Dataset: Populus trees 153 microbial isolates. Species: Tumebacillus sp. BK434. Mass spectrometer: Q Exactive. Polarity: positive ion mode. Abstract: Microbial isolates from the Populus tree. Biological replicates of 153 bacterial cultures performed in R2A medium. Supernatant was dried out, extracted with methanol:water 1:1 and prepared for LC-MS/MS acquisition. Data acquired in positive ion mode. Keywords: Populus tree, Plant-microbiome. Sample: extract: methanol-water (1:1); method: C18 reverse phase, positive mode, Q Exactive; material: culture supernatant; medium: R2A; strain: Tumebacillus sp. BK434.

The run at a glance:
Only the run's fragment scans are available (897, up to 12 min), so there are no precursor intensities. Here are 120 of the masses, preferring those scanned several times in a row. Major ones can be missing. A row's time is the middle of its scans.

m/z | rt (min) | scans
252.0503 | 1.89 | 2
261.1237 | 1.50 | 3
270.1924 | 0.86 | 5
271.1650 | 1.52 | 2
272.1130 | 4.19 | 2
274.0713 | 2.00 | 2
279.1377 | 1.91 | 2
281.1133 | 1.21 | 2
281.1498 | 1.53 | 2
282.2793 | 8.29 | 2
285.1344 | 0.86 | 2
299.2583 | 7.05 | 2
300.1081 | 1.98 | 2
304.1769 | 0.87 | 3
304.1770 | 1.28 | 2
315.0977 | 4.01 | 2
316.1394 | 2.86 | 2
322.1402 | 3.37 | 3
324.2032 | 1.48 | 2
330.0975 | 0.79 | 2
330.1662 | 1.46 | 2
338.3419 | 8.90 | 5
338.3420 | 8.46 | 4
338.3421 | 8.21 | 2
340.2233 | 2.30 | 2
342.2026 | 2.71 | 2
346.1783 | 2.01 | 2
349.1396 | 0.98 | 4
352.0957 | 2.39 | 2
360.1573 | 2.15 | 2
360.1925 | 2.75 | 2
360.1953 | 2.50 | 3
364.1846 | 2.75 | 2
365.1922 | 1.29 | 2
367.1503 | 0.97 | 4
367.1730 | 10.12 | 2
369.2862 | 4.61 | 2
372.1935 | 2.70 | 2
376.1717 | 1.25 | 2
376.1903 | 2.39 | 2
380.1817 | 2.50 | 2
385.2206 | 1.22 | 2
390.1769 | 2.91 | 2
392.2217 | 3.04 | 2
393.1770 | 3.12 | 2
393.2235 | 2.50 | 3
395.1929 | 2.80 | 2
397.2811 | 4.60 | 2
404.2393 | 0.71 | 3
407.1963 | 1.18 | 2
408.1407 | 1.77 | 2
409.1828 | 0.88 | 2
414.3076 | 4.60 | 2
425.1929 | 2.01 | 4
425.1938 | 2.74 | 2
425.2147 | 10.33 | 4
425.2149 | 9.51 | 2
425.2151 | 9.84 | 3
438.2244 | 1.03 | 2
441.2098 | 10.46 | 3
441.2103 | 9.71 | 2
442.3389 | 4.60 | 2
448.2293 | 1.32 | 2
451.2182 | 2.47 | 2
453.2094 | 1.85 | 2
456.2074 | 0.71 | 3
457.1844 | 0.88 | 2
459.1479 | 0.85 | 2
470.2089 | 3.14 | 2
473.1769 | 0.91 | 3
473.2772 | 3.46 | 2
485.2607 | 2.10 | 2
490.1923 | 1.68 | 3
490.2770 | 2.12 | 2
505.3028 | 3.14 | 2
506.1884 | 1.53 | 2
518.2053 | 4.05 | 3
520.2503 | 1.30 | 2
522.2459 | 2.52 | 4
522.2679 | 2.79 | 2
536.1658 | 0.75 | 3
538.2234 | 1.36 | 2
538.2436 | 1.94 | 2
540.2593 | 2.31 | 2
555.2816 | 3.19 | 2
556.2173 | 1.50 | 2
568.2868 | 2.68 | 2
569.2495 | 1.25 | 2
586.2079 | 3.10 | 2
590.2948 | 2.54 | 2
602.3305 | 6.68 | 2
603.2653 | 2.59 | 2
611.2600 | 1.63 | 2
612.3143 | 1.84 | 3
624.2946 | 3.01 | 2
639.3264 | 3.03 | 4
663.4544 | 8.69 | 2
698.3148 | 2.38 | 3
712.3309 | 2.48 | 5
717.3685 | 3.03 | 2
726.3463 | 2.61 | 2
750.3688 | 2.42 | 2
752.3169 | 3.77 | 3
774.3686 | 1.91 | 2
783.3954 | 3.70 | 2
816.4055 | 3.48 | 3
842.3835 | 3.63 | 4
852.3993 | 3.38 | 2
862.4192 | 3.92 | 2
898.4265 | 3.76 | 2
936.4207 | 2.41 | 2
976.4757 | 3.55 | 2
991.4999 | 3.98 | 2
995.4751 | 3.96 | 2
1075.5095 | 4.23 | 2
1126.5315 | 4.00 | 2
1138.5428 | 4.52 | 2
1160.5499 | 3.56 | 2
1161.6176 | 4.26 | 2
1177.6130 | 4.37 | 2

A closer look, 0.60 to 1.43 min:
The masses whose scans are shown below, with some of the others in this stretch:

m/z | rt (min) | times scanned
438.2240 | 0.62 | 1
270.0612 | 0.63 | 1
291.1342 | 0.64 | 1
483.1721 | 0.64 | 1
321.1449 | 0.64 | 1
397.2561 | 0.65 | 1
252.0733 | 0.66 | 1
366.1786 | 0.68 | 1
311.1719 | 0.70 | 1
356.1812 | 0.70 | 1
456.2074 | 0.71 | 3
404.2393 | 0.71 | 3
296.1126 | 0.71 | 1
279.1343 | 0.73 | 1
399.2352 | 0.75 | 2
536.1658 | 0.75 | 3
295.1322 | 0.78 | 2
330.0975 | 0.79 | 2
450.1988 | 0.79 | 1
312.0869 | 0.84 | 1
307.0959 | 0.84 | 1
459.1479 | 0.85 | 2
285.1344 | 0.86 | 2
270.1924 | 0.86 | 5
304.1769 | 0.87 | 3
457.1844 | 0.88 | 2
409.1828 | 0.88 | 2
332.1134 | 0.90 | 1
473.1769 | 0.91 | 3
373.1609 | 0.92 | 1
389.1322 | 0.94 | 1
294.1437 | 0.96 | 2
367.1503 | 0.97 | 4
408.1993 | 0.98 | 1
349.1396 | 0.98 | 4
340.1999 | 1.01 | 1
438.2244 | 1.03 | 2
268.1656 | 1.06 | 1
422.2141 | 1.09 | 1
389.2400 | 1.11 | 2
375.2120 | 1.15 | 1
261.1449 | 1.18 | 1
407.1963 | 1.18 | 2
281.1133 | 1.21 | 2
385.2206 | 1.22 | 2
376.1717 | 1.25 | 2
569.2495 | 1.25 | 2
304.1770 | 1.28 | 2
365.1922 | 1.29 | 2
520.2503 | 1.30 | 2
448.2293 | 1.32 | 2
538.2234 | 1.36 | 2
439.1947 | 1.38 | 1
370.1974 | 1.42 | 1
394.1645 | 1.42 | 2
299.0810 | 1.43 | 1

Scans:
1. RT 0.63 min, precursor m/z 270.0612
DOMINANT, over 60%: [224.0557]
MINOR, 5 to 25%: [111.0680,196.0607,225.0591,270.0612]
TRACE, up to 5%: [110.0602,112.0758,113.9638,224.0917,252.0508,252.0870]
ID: Tentative composition C11H12NO7+. Another ion of the same compound would help confirm this. (p = 0.68).
Assigned peaks:
- 196.0607 C9H10NO4+
- 224.0557 C10H10NO5+
- 270.0612 C11H12NO7+ precursor

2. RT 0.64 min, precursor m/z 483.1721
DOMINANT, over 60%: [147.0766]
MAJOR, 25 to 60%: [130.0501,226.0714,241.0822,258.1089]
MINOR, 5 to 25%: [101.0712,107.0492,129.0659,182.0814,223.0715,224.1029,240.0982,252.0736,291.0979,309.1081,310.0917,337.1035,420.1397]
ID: C20H27N4O10+; most likely C20H26N4O10 as [M+H]+. No structure assigned. (p = 0.97). Likely class: Carboxylic acids and derivatives.
Assigned peaks:
- 101.0712 C4H9N2O+
- 107.0492 C7H7O+
- 129.0659 C5H9N2O2+
- 130.0501 C5H8NO3+
- 147.0766 C5H11N2O3+
- 182.0814 C9H12NO3+
- 223.0715 C10H11N2O4+
- 224.1029 C10H14N3O3+
- 226.0714 C10H12NO5+
- 240.0982 C10H14N3O4+
- 241.0822 C10H13N2O5+
- 258.1089 C10H16N3O5+
- 291.0979 C14H15N2O5+
- 309.1081 C14H17N2O6+
- 310.0917 C14H16NO7+
- 337.1035 C15H17N2O7+
- 420.1397 C19H22N3O8+

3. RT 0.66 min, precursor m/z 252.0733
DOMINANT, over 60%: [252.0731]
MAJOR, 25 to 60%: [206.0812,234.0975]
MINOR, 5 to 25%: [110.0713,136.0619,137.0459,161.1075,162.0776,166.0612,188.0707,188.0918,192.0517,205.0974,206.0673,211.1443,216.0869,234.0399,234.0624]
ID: Tentative composition C9H10N5O4+. May be an in-source fragment.

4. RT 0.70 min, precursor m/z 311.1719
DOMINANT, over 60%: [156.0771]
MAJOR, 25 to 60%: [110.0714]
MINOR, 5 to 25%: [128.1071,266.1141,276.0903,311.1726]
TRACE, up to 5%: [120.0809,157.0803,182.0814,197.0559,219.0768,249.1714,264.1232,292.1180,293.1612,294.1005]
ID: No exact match. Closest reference: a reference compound, CCCCC(=O)NC(Cc1c[nH]cn1)C(=O)O ([M+H]+ 240.1343), shifted by +71.0371 (+C3H5NO). Formula C14H22N4O4, [M+H]+. The formula is firmer than the structure.
Assigned peaks:
- 110.0714 C5H8N3+
- 120.0809 C8H10N+
- 128.1071 C7H14NO+
- 156.0771 C6H10N3O2+
- 182.0814 C9H12NO3+
- 293.1612 C14H21N4O3+
- 311.1726 C14H23N4O4+ precursor

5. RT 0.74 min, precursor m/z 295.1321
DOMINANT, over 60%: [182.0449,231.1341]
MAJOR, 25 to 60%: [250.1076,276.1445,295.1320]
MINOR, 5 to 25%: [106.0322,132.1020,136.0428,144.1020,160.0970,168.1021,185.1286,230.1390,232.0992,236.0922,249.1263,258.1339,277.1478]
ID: C11H23N2O5S+; most likely C11H22N2O5S as [M+H]+. No structure assigned. (p = 0.95). Likely class: Carboxylic acids and derivatives.
Assigned peaks:
- 106.0322 C3H8NOS+
- 132.1020 C6H14NO2+
- 136.0428 C4H10NO2S+
- 144.1020 C7H14NO2+
- 160.0970 C7H14NO3+
- 168.1021 C9H14NO2+
- 185.1286 C9H17N2O2+
- 230.1390 C11H20NO4+
- 231.1341 C10H19N2O4+
- 249.1263 C10H21N2O3S+
- 295.1320 C11H23N2O5S+ precursor

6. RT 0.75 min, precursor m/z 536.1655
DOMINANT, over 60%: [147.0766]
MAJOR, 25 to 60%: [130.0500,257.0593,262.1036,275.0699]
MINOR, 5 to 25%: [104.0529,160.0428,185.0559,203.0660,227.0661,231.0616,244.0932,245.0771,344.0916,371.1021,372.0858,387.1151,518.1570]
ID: C19H30N5O11S+; most likely C19H29N5O11S as [M+H]+. No structure assigned. (p = 0.98). Likely class: Polypeptides.
Assigned peaks:
- 104.0529 C4H10NS+
- 130.0500 C5H8NO3+
- 147.0766 C5H11N2O3+
- 160.0428 C6H10NO2S+
- 185.0559 C7H9N2O4+
- 203.0660 C7H11N2O5+
- 227.0661 C9H11N2O5+
- 231.0616 C8H11N2O6+
- 244.0932 C9H14N3O5+
- 245.0771 C9H13N2O6+
- 262.1036 C9H16N3O6+
- 344.0916 C13H18N3O6S+
- 372.0858 C14H18N3O7S+
- 387.1151 C14H19N4O9+
- 518.1570 C19H28N5O10S+

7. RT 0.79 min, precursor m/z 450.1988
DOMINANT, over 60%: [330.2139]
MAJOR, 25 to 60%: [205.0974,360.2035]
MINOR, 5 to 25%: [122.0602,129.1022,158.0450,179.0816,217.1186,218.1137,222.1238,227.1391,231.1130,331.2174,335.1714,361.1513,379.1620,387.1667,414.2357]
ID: Tentative composition C20H28N5O7+. (p = 0.82).
Assigned peaks:
- 122.0602 C7H8NO+
- 129.1022 C6H13N2O+
- 158.0450 C6H8NO4+
- 179.0816 C9H11N2O2+
- 205.0974 C11H13N2O2+
- 217.1186 C9H17N2O4+
- 218.1137 C8H16N3O4+
- 222.1238 C11H16N3O2+
- 227.1391 C11H19N2O3+
- 231.1130 C13H15N2O2+
- 335.1714 C16H23N4O4+
- 360.2035 C18H26N5O3+
- 361.1513 C17H21N4O5+
- 379.1620 C17H23N4O6+
- 387.1667 C19H23N4O5+

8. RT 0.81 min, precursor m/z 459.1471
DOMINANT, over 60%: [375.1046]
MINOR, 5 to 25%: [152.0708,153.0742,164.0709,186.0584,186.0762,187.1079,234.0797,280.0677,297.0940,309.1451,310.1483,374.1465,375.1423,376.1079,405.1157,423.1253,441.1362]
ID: Mass differences fit 2 H2O to 423.1253, 3 H2O to 405.1157. Small ions: 152.0708 C8H10NO2+. Formula: undetermined. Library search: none.

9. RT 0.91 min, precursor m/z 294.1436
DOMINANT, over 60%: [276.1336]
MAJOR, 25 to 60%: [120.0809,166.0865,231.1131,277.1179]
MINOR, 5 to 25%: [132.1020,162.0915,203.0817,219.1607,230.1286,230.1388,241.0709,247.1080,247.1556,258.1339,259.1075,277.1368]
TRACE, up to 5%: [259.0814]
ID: Tentatively Gln-Phe, NC(=O)CCC(N)C(=O)NC(Cc1ccccc1)C(=O)O or a related isomer (C14H19N3O4, [M+H]+). (p = 0.51).
Ranked candidates for C14H19N3O4 [M+H]+:
- 36% Gln-Phe, NC(=O)CCC(N)C(=O)NC(Cc1ccccc1)C(=O)O
- 64% none of these
Assigned peaks:
- 120.0809 C8H10N+
- 132.1020 C6H14NO2+
- 162.0915 C10H12NO+
- 166.0865 C9H12NO2+
- 203.0817 C11H11N2O2+
- 230.1286 C13H16N3O+
- 231.1131 C13H15N2O2+
- 247.1080 C13H15N2O3+
- 259.1075 C14H15N2O3+
- 276.1336 C14H18N3O3+
- 277.1179 C14H17N2O4+

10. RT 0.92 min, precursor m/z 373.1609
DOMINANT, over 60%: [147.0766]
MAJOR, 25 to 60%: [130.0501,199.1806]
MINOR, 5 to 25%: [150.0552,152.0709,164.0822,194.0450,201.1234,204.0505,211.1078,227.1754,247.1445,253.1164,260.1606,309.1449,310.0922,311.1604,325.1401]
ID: Tentative composition C16H25N2O8+. Another ion of the same compound would help confirm this. (p = 0.59).
Assigned peaks:
- 130.0501 C5H8NO3+
- 147.0766 C5H11N2O3+
- 150.0552 C8H8NO2+
- 152.0709 C8H10NO2+
- 194.0450 C9H8NO4+
- 201.1234 C9H17N2O3+
- 204.0505 C7H10NO6+
- 211.1078 C10H15N2O3+
- 227.1754 C12H23N2O2+
- 247.1445 C14H19N2O2+
- 309.1449 C15H21N2O5+
- 310.0922 C14H16NO7+
- 311.1604 C15H23N2O5+
- 325.1401 C15H21N2O6+

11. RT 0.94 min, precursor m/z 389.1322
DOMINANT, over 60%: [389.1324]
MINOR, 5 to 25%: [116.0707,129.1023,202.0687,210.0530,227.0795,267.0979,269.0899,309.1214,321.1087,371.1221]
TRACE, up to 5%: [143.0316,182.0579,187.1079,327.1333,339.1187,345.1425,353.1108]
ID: C17H22N2NaO7+; most likely C17H22N2O7 as [M+Na]+. No structure assigned. (p = 0.98).
Assigned peaks:
- 116.0707 C5H10NO2+
- 129.1023 C6H13N2O+
- 143.0316 C4H8NaO4+
- 182.0579 C10H9NNaO+
- 187.1079 C8H15N2O3+
- 202.0687 C6H13NNaO5+
- 210.0530 C11H9NNaO2+
- 227.0795 C11H12N2NaO2+
- 267.0979 C12H15N2O5+
- 269.0899 C13H14N2NaO3+
- 309.1214 C16H18N2NaO3+
- 321.1087 C15H17N2O6+
- 339.1187 C15H19N2O7+
- 345.1425 C16H22N2NaO5+
- 371.1221 C17H20N2NaO6+
- 389.1324 C17H22N2NaO7+ precursor

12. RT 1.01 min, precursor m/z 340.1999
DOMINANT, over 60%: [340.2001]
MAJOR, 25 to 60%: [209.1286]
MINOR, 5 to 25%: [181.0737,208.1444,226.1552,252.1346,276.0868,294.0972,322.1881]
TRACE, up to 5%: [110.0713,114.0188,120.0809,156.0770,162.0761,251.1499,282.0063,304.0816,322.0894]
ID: Small ions: 156.0770 C6H10N3O2+, 120.0809 C8H10N+, 114.0188 C4H4NO3+, 110.0713 C5H8N3+. Formula: undetermined. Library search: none.

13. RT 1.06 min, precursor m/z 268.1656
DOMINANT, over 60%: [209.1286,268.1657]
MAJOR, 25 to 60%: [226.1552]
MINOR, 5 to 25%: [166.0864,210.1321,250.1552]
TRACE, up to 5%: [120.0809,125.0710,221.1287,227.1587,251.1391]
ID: C13H22N3O3+; most likely C13H21N3O3 as [M+H]+. No structure assigned. (p = 0.93). Likely class: Carboxylic acids and derivatives.
Ranked candidates for C13H21N3O3 [M+H]+:
- 21% CC(=O)NCCCCC1NC(=O)C2CCCN2C1=O (in silico)
- 79% none of these
Assigned peaks:
- 125.0710 C6H9N2O+
- 166.0864 C9H12NO2+
- 209.1286 C11H17N2O2+
- 221.1287 C12H17N2O2+
- 226.1552 C11H20N3O2+
- 250.1552 C13H20N3O2+
- 268.1657 C13H22N3O3+ precursor

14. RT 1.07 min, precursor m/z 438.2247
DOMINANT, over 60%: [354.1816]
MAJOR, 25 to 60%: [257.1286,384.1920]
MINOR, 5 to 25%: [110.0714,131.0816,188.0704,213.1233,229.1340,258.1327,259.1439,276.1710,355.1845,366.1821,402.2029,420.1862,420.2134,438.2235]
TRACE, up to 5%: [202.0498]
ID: C21H32N3O7+; most likely C21H31N3O7 as [M+H]+. No structure assigned. (p = 0.74).
Assigned peaks:
- 110.0714 C5H8N3+
- 131.0816 C5H11N2O2+
- 188.0704 C11H10NO2+
- 202.0498 C11H8NO3+
- 213.1233 C10H17N2O3+
- 229.1340 C14H17N2O+
- 257.1286 C15H17N2O2+
- 259.1439 C15H19N2O2+
- 276.1710 C15H22N3O2+
- 354.1816 C20H24N3O3+
- 366.1821 C21H24N3O3+
- 384.1920 C21H26N3O4+
- 402.2029 C21H28N3O5+
- 420.2134 C21H30N3O6+
- 438.2235 C21H32N3O7+ precursor

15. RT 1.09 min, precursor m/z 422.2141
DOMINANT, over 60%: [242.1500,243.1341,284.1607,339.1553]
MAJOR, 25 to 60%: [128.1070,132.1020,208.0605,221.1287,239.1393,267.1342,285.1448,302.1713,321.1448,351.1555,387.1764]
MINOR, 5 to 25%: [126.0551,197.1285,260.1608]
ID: Tentative composition C17H32N3O9+. (p = 0.59).
Assigned peaks:
- 126.0551 C6H8NO2+
- 128.1070 C7H14NO+
- 132.1020 C6H14NO2+
- 197.1285 C10H17N2O2+
- 208.0605 C10H10NO4+
- 221.1287 C12H17N2O2+
- 239.1393 C12H19N2O3+
- 242.1500 C11H20N3O3+
- 243.1341 C11H19N2O4+
- 260.1608 C11H22N3O4+
- 284.1607 C13H22N3O4+
- 285.1448 C13H21N2O5+
- 302.1713 C13H24N3O5+
- 321.1448 C16H21N2O5+
- 339.1553 C16H23N2O6+
- 351.1555 C17H23N2O6+
- 387.1764 C17H27N2O8+

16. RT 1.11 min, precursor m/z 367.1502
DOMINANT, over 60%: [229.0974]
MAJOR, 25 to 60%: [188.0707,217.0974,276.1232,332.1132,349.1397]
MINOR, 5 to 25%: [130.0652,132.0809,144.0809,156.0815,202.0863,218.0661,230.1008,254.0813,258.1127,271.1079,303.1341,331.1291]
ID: Comes out with scan 11, and together they fit one molecule, C17H22N2O7, as [M+Na]+ there and [M+H]+ here. [M+H]+ of C17H22N2O7; probably 1-beta-D-Glucopyranosyl-L-tryptophan, NC(Cc1cn(C2OC(CO)C(O)C(O)C2O)c2ccccc12)C(=O)O or a near isomer. (p = 0.84).
Assigned peaks:
- 130.0652 C9H8N+
- 132.0809 C9H10N+
- 144.0809 C10H10N+
- 156.0815 C11H10N+
- 188.0707 C11H10NO2+
- 202.0863 C12H12NO2+
- 217.0974 C12H13N2O2+
- 218.0661 C8H12NO6+
- 229.0974 C13H13N2O2+
- 254.0813 C15H12NO3+
- 258.1127 C15H16NO3+
- 271.1079 C15H15N2O3+
- 276.1232 C15H18NO4+
- 303.1341 C16H19N2O4+
- 331.1291 C17H19N2O5+
- 332.1132 C17H18NO6+
- 349.1397 C17H21N2O6+

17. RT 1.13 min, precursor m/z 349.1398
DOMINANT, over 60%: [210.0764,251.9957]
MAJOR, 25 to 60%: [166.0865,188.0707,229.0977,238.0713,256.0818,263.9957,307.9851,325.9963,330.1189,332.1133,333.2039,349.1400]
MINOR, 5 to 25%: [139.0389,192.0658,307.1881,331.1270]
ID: Comes out with scan 16, and the two masses fit one molecule, C17H22N2O7, as [M+H]+ there and [M+H-H2O]+ here. The ion is then C17H21N2O6+.
Ranked candidates for C17H20N2O6 [M+H]+:
- 17% O=C(O)CCCC(NC(Cc1c[nH]c2ccccc12)C(=O)O)C(=O)O
- 83% none of these
Assigned peaks:
- 139.0389 C7H7O3+
- 166.0865 C9H12NO2+
- 188.0707 C11H10NO2+
- 192.0658 C10H10NO3+
- 210.0764 C10H12NO4+
- 229.0977 C13H13N2O2+
- 238.0713 C11H12NO5+
- 256.0818 C11H14NO6+
- 332.1133 C17H18NO6+
- 349.1400 C17H21N2O6+ precursor

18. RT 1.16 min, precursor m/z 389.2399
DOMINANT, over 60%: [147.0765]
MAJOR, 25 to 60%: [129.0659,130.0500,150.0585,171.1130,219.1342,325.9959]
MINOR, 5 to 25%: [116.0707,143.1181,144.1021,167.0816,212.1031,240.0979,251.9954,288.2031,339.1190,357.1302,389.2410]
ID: Tentative composition C17H33N4O6+. (p = 0.54).
Assigned peaks:
- 116.0707 C5H10NO2+
- 129.0659 C5H9N2O2+
- 130.0500 C5H8NO3+
- 143.1181 C7H15N2O+
- 144.1021 C7H14NO2+
- 147.0765 C5H11N2O3+
- 167.0816 C8H11N2O2+
- 171.1130 C8H15N2O2+
- 212.1031 C9H14N3O3+
- 219.1342 C9H19N2O4+
- 389.2410 C17H33N4O6+ precursor

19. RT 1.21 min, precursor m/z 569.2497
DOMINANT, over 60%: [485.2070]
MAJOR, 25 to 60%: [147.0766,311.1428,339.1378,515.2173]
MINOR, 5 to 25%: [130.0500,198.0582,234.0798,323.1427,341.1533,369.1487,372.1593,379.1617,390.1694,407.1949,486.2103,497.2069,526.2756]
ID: Mass differences fit 3 H2O to 515.2173. Small ions: 147.0766 C5H11N2O3+, 130.0500 C5H8NO3+. Formula: undetermined. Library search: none.

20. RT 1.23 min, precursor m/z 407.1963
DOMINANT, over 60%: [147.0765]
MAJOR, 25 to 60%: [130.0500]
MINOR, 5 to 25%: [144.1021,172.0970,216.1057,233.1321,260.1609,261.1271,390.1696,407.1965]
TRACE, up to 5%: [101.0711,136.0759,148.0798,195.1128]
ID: C16H31N4O6S+; most likely C16H30N4O6S as [M+H]+. No structure assigned. (p = 0.97).
Assigned peaks:
- 130.0500 C5H8NO3+
- 144.1021 C7H14NO2+
- 147.0765 C5H11N2O3+
- 172.0970 C8H14NO3+
- 216.1057 C10H18NO2S+
- 233.1321 C10H21N2O2S+
- 260.1609 C11H22N3O4+
- 261.1271 C11H21N2O3S+
- 390.1696 C16H28N3O6S+
- 407.1965 C16H31N4O6S+ precursor

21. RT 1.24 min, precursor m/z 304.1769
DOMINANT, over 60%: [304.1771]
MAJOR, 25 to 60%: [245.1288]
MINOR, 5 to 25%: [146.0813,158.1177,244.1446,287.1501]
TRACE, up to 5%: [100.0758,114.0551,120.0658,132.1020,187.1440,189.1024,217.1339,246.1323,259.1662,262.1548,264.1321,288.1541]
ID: Tentatively N=C(N)NCCCC1NC(=O)C(Cc2ccccc2)NC1=O or a related isomer (C15H21N5O2, [M+H]+). (p = 0.64). Likely class: Carboxylic acids and derivatives.
Assigned peaks:
- 100.0758 C5H10NO+
- 158.1177 C8H16NO2+
- 187.1440 C9H19N2O2+
- 189.1024 C11H13N2O+
- 217.1339 C13H17N2O+
- 244.1446 C14H18N3O+
- 245.1288 C14H17N2O2+
- 287.1501 C15H19N4O2+
- 304.1771 C15H22N5O2+ precursor

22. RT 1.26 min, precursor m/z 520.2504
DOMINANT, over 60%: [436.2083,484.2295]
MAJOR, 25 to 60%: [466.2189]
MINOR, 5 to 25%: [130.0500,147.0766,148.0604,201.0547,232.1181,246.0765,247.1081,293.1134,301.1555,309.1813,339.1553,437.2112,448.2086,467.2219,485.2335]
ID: Mass differences fit 2 H2O to 484.2295, 3 H2O to 466.2189. Small ions: 147.0766 C5H11N2O3+, 130.0500 C5H8NO3+. Formula: undetermined. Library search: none.

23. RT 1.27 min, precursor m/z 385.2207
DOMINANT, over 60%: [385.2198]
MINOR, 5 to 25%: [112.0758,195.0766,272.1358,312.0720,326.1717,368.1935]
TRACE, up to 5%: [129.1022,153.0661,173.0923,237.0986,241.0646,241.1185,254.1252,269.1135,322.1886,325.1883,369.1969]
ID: Mass differences fit NH3 to 368.1935. Small ions: 173.0923 C7H13N2O3+, 153.0661 C7H9N2O2+, 129.1022 C6H13N2O+, 112.0758 C6H10NO+. Formula: undetermined. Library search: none.

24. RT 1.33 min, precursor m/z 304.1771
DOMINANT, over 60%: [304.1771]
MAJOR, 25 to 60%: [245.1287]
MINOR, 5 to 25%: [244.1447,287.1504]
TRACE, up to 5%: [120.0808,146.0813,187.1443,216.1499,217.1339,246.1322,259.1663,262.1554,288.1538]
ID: Tentatively N=C(N)NCCCC1NC(=O)C(Cc2ccccc2)NC1=O or a related isomer (C15H21N5O2, [M+H]+). (p = 0.66). Likely class: Carboxylic acids and derivatives.
Assigned peaks:
- 217.1339 C13H17N2O+
- 244.1447 C14H18N3O+
- 245.1287 C14H17N2O2+
- 287.1504 C15H19N4O2+
- 304.1771 C15H22N5O2+ precursor

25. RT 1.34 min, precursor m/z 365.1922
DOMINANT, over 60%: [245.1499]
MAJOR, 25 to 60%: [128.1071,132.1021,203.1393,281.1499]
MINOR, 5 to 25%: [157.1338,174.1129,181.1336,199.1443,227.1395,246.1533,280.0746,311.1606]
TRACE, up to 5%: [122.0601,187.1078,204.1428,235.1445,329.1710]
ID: C15H29N2O8+; most likely C15H28N2O8 as [M+H]+. No structure assigned. (p = 0.90).
Assigned peaks:
- 122.0601 C7H8NO+
- 128.1071 C7H14NO+
- 132.1021 C6H14NO2+
- 157.1338 C8H17N2O+
- 174.1129 C8H16NO3+
- 181.1336 C10H17N2O+
- 187.1078 C8H15N2O3+
- 199.1443 C10H19N2O2+
- 203.1393 C9H19N2O3+
- 227.1395 C11H19N2O3+
- 245.1499 C11H21N2O4+
- 281.1499 C14H21N2O4+
- 311.1606 C15H23N2O5+
- 329.1710 C15H25N2O6+

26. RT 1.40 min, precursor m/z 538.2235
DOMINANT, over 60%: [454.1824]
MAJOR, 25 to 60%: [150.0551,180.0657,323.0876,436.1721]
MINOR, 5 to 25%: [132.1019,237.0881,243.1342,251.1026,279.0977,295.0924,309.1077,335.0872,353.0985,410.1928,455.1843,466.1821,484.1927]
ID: Mass differences fit 3 H2O to 484.1927. Small ions: 132.1019 C6H14NO2+. Formula: undetermined. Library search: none.

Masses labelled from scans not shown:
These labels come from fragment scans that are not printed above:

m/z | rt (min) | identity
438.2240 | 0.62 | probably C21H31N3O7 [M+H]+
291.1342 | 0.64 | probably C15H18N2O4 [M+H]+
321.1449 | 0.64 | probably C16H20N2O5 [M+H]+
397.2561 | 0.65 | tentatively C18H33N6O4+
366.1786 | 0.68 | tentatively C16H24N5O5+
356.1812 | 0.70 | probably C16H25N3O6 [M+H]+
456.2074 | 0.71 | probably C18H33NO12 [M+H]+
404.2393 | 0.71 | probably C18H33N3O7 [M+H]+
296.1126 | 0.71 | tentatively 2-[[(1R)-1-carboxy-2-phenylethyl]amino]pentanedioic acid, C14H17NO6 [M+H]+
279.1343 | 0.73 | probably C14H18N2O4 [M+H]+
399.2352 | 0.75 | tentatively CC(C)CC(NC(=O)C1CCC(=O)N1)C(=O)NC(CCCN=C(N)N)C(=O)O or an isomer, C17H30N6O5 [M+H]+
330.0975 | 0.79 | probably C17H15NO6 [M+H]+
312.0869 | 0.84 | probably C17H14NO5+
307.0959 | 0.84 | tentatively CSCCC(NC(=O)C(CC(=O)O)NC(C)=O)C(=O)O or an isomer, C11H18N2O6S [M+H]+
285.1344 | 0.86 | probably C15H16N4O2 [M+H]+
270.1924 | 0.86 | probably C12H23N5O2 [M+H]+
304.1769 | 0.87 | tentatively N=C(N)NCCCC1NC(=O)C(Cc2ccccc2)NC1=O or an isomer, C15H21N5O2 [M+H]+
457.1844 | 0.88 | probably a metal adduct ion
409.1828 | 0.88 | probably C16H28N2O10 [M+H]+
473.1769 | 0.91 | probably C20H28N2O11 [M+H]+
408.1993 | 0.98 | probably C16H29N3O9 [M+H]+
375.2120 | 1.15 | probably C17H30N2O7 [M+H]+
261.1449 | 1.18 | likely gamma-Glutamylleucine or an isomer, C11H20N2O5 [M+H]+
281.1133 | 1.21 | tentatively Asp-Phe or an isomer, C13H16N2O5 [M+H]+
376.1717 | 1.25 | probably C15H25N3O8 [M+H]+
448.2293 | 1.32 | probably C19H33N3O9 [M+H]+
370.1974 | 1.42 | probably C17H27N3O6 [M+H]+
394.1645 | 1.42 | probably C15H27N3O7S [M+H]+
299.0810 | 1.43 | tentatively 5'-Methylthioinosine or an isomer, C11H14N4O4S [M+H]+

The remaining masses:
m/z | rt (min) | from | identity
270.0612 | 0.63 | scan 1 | tentatively C11H12NO7+
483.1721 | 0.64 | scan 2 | probably C20H26N4O10 [M+H]+
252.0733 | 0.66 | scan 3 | tentatively C9H10N5O4+
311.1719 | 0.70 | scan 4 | probably C14H22N4O4 [M+H]+
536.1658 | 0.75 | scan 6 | probably C19H29N5O11S [M+H]+
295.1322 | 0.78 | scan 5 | probably C11H22N2O5S [M+H]+
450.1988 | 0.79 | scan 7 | tentatively C20H28N5O7+
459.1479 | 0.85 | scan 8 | unknown
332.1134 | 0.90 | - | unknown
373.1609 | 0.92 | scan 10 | tentatively C16H25N2O8+
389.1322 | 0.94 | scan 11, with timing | probably [M+Na]+ of the molecule that gives 367.1503 (likely 1-beta-D-Glucopyranosyl-L-tryptophan or an isomer)
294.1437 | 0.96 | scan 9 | tentatively Gln-Phe or an isomer, C14H19N3O4 [M+H]+
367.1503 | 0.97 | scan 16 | likely 1-beta-D-Glucopyranosyl-L-tryptophan or an isomer, C17H22N2O7 [M+H]+
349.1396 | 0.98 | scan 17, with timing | probably [M+H-H2O]+ of the molecule that gives 367.1503 (likely 1-beta-D-Glucopyranosyl-L-tryptophan or an isomer)
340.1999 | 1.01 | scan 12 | unknown
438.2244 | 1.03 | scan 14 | probably C21H31N3O7 [M+H]+
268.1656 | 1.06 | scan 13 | probably C13H21N3O3 [M+H]+
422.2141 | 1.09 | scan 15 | tentatively C17H32N3O9+
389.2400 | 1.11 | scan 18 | tentatively C17H33N4O6+
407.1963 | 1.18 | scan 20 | probably C16H30N4O6S [M+H]+
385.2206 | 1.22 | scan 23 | unknown
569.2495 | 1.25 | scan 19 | unknown
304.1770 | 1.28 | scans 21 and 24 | tentatively N=C(N)NCCCC1NC(=O)C(Cc2ccccc2)NC1=O or an isomer, C15H21N5O2 [M+H]+
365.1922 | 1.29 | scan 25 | probably C15H28N2O8 [M+H]+
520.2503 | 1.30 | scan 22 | unknown
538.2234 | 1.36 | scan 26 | unknown
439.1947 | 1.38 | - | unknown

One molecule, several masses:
- At 0.97 min, 3 masses probably come from one molecule, likely 1-beta-D-Glucopyranosyl-L-tryptophan or an isomer (C17H22N2O7): 367.1503 [M+H]+, 389.1322 [M+Na]+ and 349.1396 [M+H-H2O]+.